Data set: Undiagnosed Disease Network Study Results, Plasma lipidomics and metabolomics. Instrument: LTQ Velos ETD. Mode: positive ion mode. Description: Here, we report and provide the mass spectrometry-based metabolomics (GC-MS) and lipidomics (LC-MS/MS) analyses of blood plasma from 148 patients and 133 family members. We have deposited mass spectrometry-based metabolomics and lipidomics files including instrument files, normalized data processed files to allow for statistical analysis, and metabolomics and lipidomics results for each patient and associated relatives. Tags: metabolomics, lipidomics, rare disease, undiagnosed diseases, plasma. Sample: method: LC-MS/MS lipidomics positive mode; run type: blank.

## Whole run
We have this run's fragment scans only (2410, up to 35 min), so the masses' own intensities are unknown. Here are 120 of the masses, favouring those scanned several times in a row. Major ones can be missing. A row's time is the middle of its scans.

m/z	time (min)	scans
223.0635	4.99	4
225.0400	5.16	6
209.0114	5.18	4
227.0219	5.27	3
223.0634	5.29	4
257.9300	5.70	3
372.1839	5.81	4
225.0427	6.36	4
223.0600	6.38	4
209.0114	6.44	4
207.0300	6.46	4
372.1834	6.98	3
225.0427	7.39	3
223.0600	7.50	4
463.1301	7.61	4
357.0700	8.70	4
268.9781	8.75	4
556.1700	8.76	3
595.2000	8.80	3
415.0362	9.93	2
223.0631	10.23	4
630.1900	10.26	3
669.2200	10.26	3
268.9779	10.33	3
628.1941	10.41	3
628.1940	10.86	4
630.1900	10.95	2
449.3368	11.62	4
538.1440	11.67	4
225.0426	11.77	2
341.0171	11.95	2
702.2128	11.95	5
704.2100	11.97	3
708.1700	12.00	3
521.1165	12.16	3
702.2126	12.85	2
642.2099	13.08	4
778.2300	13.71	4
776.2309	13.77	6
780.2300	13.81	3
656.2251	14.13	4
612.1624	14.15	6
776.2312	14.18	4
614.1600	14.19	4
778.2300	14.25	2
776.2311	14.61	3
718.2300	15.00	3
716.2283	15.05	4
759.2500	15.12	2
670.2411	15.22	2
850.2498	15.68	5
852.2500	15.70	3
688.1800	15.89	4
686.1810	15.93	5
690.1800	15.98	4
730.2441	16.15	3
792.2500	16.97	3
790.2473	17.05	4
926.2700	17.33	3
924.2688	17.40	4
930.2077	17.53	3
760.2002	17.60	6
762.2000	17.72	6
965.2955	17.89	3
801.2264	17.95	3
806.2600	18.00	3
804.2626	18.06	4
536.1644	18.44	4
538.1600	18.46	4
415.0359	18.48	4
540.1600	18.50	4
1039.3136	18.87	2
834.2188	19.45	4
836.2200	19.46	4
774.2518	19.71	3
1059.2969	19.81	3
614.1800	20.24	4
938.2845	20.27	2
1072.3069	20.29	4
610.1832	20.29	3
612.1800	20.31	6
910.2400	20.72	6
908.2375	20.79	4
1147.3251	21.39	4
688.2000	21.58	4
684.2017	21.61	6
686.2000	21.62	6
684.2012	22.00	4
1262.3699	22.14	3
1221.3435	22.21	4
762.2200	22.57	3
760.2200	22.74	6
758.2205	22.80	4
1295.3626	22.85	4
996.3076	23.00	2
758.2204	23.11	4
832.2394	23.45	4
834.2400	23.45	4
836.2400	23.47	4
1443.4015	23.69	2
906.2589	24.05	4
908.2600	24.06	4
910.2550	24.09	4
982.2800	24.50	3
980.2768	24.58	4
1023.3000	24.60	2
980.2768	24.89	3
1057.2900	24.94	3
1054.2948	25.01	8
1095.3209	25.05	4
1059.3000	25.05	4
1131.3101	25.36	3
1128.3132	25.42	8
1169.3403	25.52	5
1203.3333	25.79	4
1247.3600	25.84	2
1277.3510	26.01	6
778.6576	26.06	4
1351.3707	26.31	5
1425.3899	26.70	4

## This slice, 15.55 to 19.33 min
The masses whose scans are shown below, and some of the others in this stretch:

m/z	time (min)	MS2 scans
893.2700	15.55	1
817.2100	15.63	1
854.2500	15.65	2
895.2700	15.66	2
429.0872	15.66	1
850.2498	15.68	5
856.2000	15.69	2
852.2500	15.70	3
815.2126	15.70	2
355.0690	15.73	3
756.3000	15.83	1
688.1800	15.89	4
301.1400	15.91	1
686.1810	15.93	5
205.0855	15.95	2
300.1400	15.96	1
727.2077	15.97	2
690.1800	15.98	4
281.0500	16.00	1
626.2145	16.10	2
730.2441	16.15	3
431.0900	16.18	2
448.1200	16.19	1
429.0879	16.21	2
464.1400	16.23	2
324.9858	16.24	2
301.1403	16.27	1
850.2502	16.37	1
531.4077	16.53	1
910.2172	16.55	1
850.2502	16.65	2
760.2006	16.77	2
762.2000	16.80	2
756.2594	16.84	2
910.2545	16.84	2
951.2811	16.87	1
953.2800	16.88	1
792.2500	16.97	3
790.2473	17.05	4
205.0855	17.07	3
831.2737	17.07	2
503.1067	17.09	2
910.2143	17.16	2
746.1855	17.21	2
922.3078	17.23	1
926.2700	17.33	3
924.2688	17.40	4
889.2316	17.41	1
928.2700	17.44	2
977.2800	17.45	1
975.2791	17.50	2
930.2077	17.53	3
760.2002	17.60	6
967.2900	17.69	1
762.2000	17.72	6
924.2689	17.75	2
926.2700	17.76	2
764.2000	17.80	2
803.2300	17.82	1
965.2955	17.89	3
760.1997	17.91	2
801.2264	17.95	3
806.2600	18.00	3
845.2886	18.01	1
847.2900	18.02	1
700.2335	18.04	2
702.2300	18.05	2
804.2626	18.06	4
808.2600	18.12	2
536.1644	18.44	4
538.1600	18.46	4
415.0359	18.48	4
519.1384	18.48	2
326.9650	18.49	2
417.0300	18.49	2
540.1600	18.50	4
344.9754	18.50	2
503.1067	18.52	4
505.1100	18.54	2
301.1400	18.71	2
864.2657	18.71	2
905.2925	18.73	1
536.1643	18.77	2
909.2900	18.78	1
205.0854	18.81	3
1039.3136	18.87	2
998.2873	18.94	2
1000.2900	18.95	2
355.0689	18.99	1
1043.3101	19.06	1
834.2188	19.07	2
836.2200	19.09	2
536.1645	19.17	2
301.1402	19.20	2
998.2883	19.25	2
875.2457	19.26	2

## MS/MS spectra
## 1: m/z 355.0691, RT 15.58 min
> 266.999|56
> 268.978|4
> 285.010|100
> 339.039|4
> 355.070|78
Likely siloxane background ion. Confidence 0.95.

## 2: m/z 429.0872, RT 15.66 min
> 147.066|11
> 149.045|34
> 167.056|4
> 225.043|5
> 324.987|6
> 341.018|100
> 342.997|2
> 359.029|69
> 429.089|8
Likely siloxane background ion. Confidence 0.95.

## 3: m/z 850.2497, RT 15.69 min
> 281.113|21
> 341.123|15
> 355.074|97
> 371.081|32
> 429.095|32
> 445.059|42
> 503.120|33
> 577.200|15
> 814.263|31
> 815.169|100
Likely siloxane background ion. A better scan would help confirm this. Confidence 0.93.

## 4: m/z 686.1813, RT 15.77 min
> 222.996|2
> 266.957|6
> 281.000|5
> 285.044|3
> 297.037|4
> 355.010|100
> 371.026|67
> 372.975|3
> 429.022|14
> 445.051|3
Likely siloxane background ion. A better scan would help confirm this. Confidence 0.93.

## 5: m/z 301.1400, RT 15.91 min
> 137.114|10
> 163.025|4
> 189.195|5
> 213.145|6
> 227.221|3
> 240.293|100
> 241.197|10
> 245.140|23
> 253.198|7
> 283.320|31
Ion formula probably C16H22NaO4+. A better scan would help confirm this.

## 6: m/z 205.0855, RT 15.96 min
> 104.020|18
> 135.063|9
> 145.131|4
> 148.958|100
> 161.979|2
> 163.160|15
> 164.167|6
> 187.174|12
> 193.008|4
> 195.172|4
Ion formula probably C12H13O3+. A better scan would help confirm this. Much of the strong signal is not assigned to this ion.

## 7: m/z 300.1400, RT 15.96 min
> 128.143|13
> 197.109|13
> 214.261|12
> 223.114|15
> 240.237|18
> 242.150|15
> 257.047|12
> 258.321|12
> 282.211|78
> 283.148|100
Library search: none. Formula: undetermined. Fragments with one fitting formula: 128.143 C8H18N+.

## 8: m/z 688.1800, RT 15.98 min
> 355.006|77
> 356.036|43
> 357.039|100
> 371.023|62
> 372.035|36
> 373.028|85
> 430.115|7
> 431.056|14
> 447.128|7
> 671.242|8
Likely siloxane background ion. A better scan would help confirm this. Confidence 0.93.

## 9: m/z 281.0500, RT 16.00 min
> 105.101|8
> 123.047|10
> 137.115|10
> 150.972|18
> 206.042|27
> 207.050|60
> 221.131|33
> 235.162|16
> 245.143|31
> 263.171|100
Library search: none. Formula: undetermined. Mass differences fit C2H2O3 to 207.050.

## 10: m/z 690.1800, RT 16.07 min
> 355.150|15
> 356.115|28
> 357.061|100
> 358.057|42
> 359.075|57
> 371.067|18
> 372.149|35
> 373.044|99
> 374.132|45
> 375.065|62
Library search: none. Tentative formulas, best first: C35H32NO14+ 0.17.

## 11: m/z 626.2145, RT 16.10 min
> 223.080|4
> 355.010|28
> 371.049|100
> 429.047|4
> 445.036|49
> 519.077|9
Likely siloxane background ion. A better scan would help confirm this. Confidence 0.93.

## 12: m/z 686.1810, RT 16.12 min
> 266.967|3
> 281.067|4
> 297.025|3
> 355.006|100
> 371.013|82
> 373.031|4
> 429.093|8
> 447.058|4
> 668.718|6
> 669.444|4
Likely siloxane background ion. A better scan would help confirm this. Confidence 0.93.

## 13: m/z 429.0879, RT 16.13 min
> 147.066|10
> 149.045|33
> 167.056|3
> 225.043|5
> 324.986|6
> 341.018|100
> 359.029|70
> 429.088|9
Likely siloxane background ion. Confidence 0.95.

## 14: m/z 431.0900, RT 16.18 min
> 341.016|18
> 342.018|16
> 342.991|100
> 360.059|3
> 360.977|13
Likely inorganic or metal-containing ion. A better scan would help confirm this. Confidence 0.76.

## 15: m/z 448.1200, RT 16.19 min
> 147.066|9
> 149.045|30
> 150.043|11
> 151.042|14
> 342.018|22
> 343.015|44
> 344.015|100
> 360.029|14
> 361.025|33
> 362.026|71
The ion is best explained as C17H17F2N9O2P+.
Peak assignments: 150.043: C3H9N3O2P+ | 362.026: C12H5F2N8O2P+•

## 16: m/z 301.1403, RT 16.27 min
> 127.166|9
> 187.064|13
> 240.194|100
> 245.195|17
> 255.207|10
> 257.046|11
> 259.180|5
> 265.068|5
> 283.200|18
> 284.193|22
Ion formula C16H22NaO4+; adduct and structure open. This ion alone may not settle the call.

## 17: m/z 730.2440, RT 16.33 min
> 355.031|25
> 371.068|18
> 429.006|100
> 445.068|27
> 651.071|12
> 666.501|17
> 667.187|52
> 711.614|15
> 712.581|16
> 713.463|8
Likely siloxane background ion. A better scan would help confirm this. Confidence 0.93.

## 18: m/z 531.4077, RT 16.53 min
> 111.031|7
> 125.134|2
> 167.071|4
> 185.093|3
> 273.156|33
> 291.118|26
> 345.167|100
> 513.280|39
Ion formula probably C30H59O5S+. A better scan would help confirm this. Much of the strong signal is not assigned to this ion.

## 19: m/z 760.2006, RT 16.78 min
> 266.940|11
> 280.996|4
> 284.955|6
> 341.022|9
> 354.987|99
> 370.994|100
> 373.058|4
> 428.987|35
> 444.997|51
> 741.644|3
Likely siloxane background ion. A better scan would help confirm this. Confidence 0.93.

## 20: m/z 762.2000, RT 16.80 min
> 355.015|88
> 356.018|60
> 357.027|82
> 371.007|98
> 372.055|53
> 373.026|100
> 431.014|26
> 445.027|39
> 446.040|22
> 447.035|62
Likely siloxane background ion. A better scan would help confirm this. Confidence 0.93.

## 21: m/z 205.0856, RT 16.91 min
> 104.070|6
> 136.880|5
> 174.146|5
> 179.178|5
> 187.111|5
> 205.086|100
Ion formula probably C12H13O3+. A better scan would help confirm this.

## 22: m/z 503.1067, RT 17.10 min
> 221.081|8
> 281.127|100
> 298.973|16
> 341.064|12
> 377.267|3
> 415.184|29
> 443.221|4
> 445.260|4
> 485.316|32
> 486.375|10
Likely siloxane background ion. A better scan would help confirm this. Confidence 0.93.

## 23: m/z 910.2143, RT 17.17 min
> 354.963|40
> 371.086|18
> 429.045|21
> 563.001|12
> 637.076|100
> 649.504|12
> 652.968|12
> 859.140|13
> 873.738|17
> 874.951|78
Likely siloxane background ion. A better scan would help confirm this. Confidence 0.93.

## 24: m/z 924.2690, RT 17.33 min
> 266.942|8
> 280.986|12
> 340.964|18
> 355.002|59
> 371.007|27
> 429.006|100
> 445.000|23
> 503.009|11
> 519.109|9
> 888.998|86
Likely siloxane background ion. A better scan would help confirm this. Confidence 0.93.

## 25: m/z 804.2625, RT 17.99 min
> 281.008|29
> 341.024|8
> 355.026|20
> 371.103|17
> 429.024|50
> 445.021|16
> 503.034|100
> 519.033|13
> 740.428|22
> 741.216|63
Likely siloxane background ion. A better scan would help confirm this. Confidence 0.93.

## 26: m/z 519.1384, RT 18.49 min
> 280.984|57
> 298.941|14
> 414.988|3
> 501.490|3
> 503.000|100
Likely siloxane background ion. A better scan would help confirm this. Confidence 0.93.

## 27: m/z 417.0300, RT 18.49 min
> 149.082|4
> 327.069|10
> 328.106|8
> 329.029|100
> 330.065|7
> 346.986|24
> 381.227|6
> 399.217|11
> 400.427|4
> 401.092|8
Likely inorganic or metal-containing ion. A better scan would help confirm this. Confidence 0.77.

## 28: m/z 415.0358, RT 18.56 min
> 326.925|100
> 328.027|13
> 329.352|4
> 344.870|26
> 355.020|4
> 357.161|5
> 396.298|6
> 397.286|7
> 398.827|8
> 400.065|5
Likely inorganic or metal-containing ion. A better scan would help confirm this. Confidence 0.78.

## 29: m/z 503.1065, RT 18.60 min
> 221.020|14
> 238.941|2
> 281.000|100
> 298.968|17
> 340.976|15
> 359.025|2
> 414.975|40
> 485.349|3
Likely siloxane background ion. A better scan would help confirm this. Confidence 0.93.

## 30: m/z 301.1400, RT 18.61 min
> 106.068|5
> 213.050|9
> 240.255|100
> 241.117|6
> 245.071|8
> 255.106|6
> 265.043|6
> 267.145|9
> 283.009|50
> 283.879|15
Ion formula C16H22NaO4+; adduct and structure open. This ion alone may not settle the call.

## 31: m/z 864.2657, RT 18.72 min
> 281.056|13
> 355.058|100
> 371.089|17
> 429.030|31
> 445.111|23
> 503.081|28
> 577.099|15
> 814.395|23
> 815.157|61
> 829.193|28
Likely siloxane background ion. A better scan would help confirm this. Confidence 0.93.

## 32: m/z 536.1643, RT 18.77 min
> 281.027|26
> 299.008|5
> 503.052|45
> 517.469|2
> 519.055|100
Likely siloxane background ion. A better scan would help confirm this. Confidence 0.93.

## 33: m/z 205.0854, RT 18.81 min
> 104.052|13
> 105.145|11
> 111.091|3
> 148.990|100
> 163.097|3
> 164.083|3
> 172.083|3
Ion formula C12H13O3+; adduct and structure open. A better scan would help confirm this. Much of the strong signal is not assigned to this ion.

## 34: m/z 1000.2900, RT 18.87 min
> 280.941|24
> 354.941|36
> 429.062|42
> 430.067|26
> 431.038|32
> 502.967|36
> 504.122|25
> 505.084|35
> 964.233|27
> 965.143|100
Likely siloxane background ion. A better scan would help confirm this. Confidence 0.93.

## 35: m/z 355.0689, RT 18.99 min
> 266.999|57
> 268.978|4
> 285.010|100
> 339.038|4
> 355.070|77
Likely siloxane background ion. Confidence 0.95.

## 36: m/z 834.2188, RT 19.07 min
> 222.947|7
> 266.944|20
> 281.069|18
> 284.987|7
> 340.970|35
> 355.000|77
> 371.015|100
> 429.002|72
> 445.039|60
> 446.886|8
Likely siloxane background ion. A better scan would help confirm this. Confidence 0.93.

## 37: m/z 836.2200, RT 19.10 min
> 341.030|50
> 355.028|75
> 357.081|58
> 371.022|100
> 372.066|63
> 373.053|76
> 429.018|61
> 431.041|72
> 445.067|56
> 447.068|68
Likely siloxane background ion. A better scan would help confirm this. Confidence 0.93.

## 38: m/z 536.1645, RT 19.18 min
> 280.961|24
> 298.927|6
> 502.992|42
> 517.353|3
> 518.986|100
Likely siloxane background ion. A better scan would help confirm this. Confidence 0.93.

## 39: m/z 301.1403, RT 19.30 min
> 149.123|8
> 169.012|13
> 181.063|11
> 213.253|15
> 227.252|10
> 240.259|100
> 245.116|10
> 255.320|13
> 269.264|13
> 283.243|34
Ion formula C16H22NaO4+; adduct and structure open. This ion alone may not settle the call.

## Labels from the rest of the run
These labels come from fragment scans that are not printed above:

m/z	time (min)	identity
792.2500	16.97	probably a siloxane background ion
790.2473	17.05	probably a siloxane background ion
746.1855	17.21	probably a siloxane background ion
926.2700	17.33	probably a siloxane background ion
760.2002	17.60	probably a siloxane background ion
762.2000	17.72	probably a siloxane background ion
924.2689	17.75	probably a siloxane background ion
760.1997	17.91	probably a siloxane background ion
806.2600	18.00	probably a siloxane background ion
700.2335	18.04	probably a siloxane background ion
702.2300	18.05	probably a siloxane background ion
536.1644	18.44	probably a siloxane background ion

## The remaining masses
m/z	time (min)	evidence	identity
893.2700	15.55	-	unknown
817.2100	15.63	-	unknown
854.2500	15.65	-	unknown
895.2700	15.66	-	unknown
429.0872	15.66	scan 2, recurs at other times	probably a siloxane background ion (perhaps background, or a peak's tail)
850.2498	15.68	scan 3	probably a siloxane background ion
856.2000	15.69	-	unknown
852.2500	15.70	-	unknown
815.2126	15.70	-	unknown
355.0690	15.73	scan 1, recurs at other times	probably a siloxane background ion (perhaps background, or a peak's tail)
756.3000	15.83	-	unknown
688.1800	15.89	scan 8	probably a siloxane background ion
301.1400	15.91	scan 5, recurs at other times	tentatively C16H22NaO4+ (perhaps background, or a peak's tail)
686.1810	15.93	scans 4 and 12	probably a siloxane background ion
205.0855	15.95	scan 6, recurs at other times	tentatively C12H13O3+ (the spectrum may be mixed) (perhaps background, or a peak's tail)
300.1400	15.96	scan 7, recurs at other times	unknown (perhaps background, or a peak's tail)
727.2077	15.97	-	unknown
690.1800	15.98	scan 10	unknown
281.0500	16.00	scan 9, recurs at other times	unknown (perhaps background, or a peak's tail)
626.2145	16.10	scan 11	probably a siloxane background ion
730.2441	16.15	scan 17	probably a siloxane background ion
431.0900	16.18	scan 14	probably an inorganic or metal-containing ion
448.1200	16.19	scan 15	C17H17F2N9O2P+
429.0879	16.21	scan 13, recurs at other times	probably a siloxane background ion (perhaps background, or a peak's tail)
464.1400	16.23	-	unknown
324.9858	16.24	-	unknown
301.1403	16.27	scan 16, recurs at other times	probably C16H22NaO4+ (perhaps background, or a peak's tail)
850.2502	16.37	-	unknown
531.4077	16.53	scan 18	tentatively C30H59O5S+ (the spectrum may be mixed)
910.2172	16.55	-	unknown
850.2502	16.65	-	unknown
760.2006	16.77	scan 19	probably a siloxane background ion
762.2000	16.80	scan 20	probably a siloxane background ion
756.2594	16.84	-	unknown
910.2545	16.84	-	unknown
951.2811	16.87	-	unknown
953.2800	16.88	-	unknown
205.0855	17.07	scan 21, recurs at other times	tentatively C12H13O3+ (perhaps background, or a peak's tail)
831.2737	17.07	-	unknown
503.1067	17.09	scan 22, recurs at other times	probably a siloxane background ion (perhaps background, or a peak's tail)
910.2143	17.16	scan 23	probably a siloxane background ion
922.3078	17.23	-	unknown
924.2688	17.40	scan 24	probably a siloxane background ion
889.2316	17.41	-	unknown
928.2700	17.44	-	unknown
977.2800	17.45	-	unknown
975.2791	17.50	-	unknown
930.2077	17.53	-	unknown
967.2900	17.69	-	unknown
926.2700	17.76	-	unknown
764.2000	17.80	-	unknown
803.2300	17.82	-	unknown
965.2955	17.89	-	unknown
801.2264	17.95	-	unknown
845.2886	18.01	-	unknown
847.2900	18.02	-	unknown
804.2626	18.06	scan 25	probably a siloxane background ion
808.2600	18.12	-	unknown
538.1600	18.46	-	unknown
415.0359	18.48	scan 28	probably an inorganic or metal-containing ion
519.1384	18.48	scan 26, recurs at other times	probably a siloxane background ion (perhaps background, or a peak's tail)
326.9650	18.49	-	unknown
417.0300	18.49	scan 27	probably an inorganic or metal-containing ion
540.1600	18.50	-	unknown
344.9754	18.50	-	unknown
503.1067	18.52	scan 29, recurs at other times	probably a siloxane background ion (perhaps background, or a peak's tail)
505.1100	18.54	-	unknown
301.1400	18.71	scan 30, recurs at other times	probably C16H22NaO4+ (perhaps background, or a peak's tail)
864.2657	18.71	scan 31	probably a siloxane background ion
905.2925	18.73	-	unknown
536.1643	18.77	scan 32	probably a siloxane background ion
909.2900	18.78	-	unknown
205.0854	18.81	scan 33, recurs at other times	probably C12H13O3+ (the spectrum may be mixed) (perhaps background, or a peak's tail)
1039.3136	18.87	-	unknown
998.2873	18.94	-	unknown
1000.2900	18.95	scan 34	probably a siloxane background ion
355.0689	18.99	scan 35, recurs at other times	probably a siloxane background ion (perhaps background, or a peak's tail)
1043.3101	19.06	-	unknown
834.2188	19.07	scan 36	probably a siloxane background ion
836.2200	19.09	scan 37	probably a siloxane background ion
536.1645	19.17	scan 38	probably a siloxane background ion
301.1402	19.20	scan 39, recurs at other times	probably C16H22NaO4+ (perhaps background, or a peak's tail)
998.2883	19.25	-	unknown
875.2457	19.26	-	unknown